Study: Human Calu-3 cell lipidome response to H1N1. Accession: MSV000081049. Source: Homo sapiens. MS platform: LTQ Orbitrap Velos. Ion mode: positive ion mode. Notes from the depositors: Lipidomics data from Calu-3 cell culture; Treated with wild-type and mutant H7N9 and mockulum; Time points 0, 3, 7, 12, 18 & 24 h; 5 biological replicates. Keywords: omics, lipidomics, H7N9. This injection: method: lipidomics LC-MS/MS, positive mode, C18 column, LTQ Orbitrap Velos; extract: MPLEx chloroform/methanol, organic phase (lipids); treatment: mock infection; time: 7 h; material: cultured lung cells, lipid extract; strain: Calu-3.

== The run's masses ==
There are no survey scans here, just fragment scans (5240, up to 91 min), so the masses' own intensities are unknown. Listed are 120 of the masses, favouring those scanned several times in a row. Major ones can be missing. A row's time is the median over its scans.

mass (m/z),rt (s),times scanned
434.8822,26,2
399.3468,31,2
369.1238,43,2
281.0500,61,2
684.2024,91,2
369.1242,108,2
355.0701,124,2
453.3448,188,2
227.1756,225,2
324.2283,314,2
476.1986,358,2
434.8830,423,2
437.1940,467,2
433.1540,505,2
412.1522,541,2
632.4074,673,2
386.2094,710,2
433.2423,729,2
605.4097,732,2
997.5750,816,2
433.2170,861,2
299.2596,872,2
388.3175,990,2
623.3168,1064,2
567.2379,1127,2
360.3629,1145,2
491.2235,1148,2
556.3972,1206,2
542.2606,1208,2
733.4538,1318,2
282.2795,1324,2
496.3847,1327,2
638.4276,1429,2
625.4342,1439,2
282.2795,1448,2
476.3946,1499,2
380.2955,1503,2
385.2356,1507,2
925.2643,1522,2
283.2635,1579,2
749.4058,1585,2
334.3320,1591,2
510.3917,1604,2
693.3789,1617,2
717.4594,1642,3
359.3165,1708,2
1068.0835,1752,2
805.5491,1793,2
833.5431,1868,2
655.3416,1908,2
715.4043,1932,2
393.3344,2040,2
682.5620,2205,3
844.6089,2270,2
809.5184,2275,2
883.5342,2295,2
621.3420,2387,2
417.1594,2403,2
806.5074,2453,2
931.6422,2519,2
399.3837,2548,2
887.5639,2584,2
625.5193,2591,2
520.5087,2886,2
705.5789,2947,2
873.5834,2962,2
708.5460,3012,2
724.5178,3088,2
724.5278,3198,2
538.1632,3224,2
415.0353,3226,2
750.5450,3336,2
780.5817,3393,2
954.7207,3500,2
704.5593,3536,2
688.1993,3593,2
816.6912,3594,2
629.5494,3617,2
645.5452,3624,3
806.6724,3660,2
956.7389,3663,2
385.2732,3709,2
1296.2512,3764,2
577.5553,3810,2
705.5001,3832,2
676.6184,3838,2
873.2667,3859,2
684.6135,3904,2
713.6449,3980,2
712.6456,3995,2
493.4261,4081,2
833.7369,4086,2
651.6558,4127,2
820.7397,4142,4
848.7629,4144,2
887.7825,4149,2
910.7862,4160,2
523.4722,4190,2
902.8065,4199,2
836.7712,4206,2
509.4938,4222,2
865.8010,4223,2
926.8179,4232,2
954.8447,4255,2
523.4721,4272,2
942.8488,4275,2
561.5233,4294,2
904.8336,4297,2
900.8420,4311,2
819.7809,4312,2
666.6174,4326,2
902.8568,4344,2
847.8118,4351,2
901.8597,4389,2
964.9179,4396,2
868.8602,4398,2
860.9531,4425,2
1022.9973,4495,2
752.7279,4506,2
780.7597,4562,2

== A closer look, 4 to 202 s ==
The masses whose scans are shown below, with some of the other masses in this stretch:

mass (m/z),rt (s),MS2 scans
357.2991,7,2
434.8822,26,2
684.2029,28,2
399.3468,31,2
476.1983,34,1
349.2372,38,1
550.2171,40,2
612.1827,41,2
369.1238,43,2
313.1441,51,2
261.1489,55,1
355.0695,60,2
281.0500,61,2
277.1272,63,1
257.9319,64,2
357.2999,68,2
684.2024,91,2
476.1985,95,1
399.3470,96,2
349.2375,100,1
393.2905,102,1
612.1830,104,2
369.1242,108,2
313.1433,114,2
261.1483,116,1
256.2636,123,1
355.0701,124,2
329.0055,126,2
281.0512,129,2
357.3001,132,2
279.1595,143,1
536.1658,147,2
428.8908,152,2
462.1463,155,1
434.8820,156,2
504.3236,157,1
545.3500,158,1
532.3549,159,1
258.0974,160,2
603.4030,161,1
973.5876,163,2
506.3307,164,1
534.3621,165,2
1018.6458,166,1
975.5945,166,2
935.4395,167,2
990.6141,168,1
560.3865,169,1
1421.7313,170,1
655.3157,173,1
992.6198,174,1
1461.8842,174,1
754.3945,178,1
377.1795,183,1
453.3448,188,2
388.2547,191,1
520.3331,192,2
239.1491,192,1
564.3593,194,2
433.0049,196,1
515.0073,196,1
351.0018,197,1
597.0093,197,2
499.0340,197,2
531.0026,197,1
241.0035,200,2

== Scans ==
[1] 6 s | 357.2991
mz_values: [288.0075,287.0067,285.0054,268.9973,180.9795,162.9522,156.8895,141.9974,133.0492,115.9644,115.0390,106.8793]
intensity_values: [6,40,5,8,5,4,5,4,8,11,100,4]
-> Likely formula C21H40O4 ([M+H]+, ion C21H41O4+). (p = 0.95). Class: Fatty Acyls.
Peak assignments: 115.0390: C5H7O3+; 133.0492: C5H9O4+

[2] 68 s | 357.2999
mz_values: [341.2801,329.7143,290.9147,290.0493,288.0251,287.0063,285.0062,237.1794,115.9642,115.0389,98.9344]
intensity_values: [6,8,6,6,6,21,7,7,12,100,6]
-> Likely formula C21H40O4 ([M+H]+, ion C21H41O4+). (p = 0.93). Class: Fatty Acyls.
Peak assignments: 115.0389: C5H7O3+

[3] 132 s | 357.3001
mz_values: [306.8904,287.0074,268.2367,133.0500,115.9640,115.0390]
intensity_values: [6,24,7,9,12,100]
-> Likely formula C21H40O4 ([M+H]+, ion C21H41O4+). (p = 0.97). Class: Fatty Acyls.
Peak assignments: 115.0390: C5H7O3+; 133.0500: C5H9O4+

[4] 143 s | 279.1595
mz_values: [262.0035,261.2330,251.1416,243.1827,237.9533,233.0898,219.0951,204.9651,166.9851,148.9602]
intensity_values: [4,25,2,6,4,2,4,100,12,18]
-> Best ion formula, uncertain: C16H23O4+. A better scan would help confirm this. Some main peaks are unassigned, so the spectrum may be mixed.

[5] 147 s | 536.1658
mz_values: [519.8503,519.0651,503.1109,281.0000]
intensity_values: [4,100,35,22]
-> Reads as siloxane background ion. A better scan would help confirm this. (p = 0.93)

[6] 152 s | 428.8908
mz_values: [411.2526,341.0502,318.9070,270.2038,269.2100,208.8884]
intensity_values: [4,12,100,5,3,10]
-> The ion is C9H16Cl6O4P+. A better scan would help confirm this. Some main peaks are unassigned, so the spectrum may be mixed.

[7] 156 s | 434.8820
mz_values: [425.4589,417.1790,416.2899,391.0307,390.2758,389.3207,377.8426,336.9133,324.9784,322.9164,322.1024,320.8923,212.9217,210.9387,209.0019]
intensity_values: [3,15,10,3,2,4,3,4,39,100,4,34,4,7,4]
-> Reads as inorganic or metal-containing ion. A better scan would help confirm this. (p = 0.78)

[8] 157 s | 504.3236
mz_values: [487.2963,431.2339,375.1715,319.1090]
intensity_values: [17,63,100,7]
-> Best ion formula, uncertain: C29H47NO4P+. (p = 0.59).
Possible structures for C29H43O4P [M+NH4]+ (probability): CC(C)(C)c1cc2c(c(C(C)(C)C)c1)OP(=O)(O)Oc1c(cc(C(C)(C)C)cc1C(C)(C)C)C2: 29%; other: 71%
Peak assignments: 319.1090: C17H20O4P+ loss of C12H27N; 375.1715: C21H28O4P+ loss of C8H19N; 431.2339: C25H36O4P+ loss of C4H11N; 487.2963: C29H44O4P+ loss of NH3

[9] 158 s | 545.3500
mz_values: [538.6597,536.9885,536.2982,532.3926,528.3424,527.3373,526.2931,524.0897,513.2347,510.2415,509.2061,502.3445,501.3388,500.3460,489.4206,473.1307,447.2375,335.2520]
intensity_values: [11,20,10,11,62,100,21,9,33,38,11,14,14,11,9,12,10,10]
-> Best ion formula, uncertain: C31H50N2O4P+. This ion alone may not settle the call.

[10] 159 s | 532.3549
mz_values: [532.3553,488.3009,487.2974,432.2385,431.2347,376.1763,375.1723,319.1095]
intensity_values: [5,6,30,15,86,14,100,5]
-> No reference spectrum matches. Tentative formulas, best first: C31H51NO4P+, score 0.18. Losses from the precursor: C2H7N to 487.2974.

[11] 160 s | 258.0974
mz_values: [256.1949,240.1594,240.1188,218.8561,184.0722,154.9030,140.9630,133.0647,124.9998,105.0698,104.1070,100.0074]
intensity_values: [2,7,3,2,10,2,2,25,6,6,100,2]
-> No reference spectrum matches. Tentative formulas, best first: C11H16NO6+, score 0.69. Top candidate: [M+H]+ of C11H15NO6. Under C11H16NO6+: fragment formulas: 133.0647 C9H9O+, 105.0698 C8H9+.

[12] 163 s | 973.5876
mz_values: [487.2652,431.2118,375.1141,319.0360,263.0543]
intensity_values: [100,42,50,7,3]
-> Best ion formula, uncertain: C58H87O8P2+. A better scan would help confirm this. (p = 0.82).
Peak assignments: 375.1141: C23H20O3P+; 487.2652: C35H35O2+

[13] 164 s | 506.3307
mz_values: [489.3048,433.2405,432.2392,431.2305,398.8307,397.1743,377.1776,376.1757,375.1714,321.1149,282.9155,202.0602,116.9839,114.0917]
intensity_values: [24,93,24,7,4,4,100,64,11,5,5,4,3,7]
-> Best ion formula, uncertain: C29H47NO4P+. The selected precursor is its M+2 isotope peak.

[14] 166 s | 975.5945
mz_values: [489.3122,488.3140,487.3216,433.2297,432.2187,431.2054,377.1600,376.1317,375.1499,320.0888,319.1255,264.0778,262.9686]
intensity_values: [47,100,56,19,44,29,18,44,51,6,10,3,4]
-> Best ion formula, uncertain: C58H87O8P2+. The selected precursor is its M+2 isotope peak. (p = 0.69)

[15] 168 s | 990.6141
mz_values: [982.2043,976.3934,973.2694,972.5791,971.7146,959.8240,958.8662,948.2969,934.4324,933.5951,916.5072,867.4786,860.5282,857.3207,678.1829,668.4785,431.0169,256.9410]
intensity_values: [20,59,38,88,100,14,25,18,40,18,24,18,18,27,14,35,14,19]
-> Best ion formula, uncertain: C58H90NO8P2+. This ion alone may not settle the call. Some main peaks are unassigned, so the spectrum may be mixed.

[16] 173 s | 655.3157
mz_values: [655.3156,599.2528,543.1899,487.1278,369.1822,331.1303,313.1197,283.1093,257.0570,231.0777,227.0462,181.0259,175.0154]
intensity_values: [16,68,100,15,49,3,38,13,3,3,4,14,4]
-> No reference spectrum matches. Tentative formulas, best first: C40H44N2NaO5+, score 0.29. Losses from the precursor: C4H8 to 599.2528.

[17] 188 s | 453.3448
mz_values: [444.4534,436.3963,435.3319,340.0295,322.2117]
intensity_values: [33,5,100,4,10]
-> Likely formula C24H44N4O4 ([M+H]+, ion C24H45N4O4+). A better scan would help confirm this. (p = 0.71).
Possible structures for C24H44N4O4 [M+H]+ (probability): O=C1CCCCCNC(=O)CCCCCNC(=O)CCCCCNC(=O)CCCCCN1: 31%; CC1CCCC(=O)NCCCCCC(=O)NCCCCCC(=O)NCCCCCC(=O)N1 (in silico): 5%; other: 64%
Peak assignments: 322.2117: C17H28N3O3+ loss of C7H17NO; 435.3319: C24H43N4O3+ loss of H2O

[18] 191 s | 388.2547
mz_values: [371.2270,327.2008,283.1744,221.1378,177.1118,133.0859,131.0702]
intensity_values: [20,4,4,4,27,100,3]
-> [M+NH4]+ of C16H34O9, probably Octaethylene glycol, OCCOCCOCCOCCOCCOCCOCCOCCO. (p = 0.81). Class: Organooxygen compounds.
Possible structures for C16H34O9 [M+NH4]+ (probability): Octaethylene glycol, OCCOCCOCCOCCOCCOCCOCCOCCO: 81%; other: 19%
Peak assignments: 133.0859: C6H13O3+ (piece *CCOCCOCCO); 177.1118: C8H17O4+ (piece *CCOCCOCCOCCO); 283.1744: C12H27O7+ (piece *OCCOCCOCCOCCOCCOCCO); 327.2008: C14H31O8+ (piece *OCCOCCOCCOCCOCCOCCOCCO); 371.2270: C16H35O9+ loss of NH3

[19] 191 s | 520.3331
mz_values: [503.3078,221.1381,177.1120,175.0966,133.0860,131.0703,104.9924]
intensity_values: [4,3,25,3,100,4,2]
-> [M+NH4]+ of C22H46O12, probably undecaethylene glycol, OCCOCCOCCOCCOCCOCCOCCOCCOCCOCCOCCO. (p = 0.87). Class: Organooxygen compounds.
Possible structures for C22H46O12 [M+NH4]+ (probability): undecaethylene glycol, OCCOCCOCCOCCOCCOCCOCCOCCOCCOCCOCCO: 87%; other: 13%
Peak assignments: 131.0703: C6H11O3+; 133.0860: C6H13O3+ (piece *CCOCCOCCO); 177.1120: C8H17O4+ (piece *CCOCCOCCOCCO)

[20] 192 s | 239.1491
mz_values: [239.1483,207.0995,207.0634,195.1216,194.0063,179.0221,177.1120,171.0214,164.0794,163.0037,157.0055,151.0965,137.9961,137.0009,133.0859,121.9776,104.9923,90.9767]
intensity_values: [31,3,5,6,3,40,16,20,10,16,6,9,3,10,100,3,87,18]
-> Best ion formula, uncertain: C10H23O6+.

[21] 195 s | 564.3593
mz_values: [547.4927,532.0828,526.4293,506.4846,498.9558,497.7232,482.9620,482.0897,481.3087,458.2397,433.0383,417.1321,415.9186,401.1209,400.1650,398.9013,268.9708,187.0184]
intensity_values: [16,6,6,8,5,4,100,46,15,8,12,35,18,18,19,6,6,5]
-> The ion is C24H54NO13+. A better scan would help confirm this. Some main peaks are unassigned, so the spectrum may be mixed.

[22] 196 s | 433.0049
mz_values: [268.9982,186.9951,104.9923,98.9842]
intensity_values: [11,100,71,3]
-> Likely salt cluster ion: C10H15O10Na6+. (p = 0.87)

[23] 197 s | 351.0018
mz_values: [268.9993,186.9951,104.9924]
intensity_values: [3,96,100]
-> Likely salt cluster ion: C8H12O8Na5+. (p = 0.97)

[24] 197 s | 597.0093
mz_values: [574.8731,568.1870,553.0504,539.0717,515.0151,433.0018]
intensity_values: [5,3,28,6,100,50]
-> Likely salt cluster ion: C14H21O14Na8+. A better scan would help confirm this. (p = 0.92)

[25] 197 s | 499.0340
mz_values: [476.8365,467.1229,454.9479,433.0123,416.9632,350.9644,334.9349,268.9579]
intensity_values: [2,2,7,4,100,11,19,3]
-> Reads as inorganic or metal-containing ion. (p = 0.65)

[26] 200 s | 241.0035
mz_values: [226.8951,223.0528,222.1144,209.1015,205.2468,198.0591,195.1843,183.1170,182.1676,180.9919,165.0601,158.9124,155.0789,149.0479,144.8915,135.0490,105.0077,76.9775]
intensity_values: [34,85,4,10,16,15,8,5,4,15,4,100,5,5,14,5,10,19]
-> Reads as inorganic or metal-containing ion. A better scan would help confirm this. (p = 0.78)

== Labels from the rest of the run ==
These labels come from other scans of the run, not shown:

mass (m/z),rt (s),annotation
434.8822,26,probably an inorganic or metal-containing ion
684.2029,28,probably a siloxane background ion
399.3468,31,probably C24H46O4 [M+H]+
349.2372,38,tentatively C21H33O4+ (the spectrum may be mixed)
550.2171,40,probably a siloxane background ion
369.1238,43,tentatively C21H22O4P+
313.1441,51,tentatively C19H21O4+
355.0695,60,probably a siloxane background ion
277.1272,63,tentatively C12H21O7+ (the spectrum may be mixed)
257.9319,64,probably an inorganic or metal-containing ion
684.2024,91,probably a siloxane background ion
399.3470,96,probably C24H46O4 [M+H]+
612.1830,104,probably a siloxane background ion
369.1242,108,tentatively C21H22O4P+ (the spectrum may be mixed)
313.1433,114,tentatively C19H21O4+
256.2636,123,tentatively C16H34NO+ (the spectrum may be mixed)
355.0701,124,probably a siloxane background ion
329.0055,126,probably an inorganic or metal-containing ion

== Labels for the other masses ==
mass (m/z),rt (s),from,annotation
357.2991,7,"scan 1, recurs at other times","probably C21H40O4 [M+H]+ (perhaps background, or a peak's tail)"
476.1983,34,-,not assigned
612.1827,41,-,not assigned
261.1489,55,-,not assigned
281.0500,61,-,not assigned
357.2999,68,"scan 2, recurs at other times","probably C21H40O4 [M+H]+ (perhaps background, or a peak's tail)"
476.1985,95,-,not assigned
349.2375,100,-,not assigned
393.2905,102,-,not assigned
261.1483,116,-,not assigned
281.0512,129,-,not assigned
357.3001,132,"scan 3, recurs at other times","probably C21H40O4 [M+H]+ (perhaps background, or a peak's tail)"
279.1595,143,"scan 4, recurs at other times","tentatively C16H23O4+ (the spectrum may be mixed) (perhaps background, or a peak's tail)"
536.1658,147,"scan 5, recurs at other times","probably a siloxane background ion (perhaps background, or a peak's tail)"
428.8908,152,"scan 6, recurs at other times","probably C9H16Cl6O4P+ (the spectrum may be mixed) (perhaps background, or a peak's tail)"
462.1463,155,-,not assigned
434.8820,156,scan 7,probably an inorganic or metal-containing ion
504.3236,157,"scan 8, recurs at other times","tentatively C29H47NO4P+ (perhaps background, or a peak's tail)"
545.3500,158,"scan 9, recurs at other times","tentatively C31H50N2O4P+ (perhaps background, or a peak's tail)"
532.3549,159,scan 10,not assigned
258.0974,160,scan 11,not assigned
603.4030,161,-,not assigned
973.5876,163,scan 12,tentatively C58H87O8P2+
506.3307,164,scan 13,perhaps an isotope peak of C29H47NO4P+
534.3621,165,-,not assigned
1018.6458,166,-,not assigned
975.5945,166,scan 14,perhaps an isotope peak of C58H87O8P2+
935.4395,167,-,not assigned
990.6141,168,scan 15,tentatively C58H90NO8P2+ (the spectrum may be mixed)
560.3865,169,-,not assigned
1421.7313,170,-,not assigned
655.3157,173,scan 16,not assigned
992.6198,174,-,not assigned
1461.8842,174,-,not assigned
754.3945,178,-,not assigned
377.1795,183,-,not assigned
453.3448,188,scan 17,probably C24H44N4O4 [M+H]+
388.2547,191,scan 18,"likely Octaethylene glycol, C16H34O9 [M+NH4]+, usually a lab contaminant"
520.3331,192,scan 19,"likely undecaethylene glycol, C22H46O12 [M+NH4]+, usually a lab contaminant"
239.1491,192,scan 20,tentatively C10H23O6+
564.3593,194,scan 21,probably C24H54NO13+ (the spectrum may be mixed)
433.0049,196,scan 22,probably a salt cluster ion
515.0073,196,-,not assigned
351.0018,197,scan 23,probably a salt cluster ion
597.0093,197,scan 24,probably a salt cluster ion
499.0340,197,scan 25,probably an inorganic or metal-containing ion
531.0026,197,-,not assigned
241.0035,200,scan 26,probably an inorganic or metal-containing ion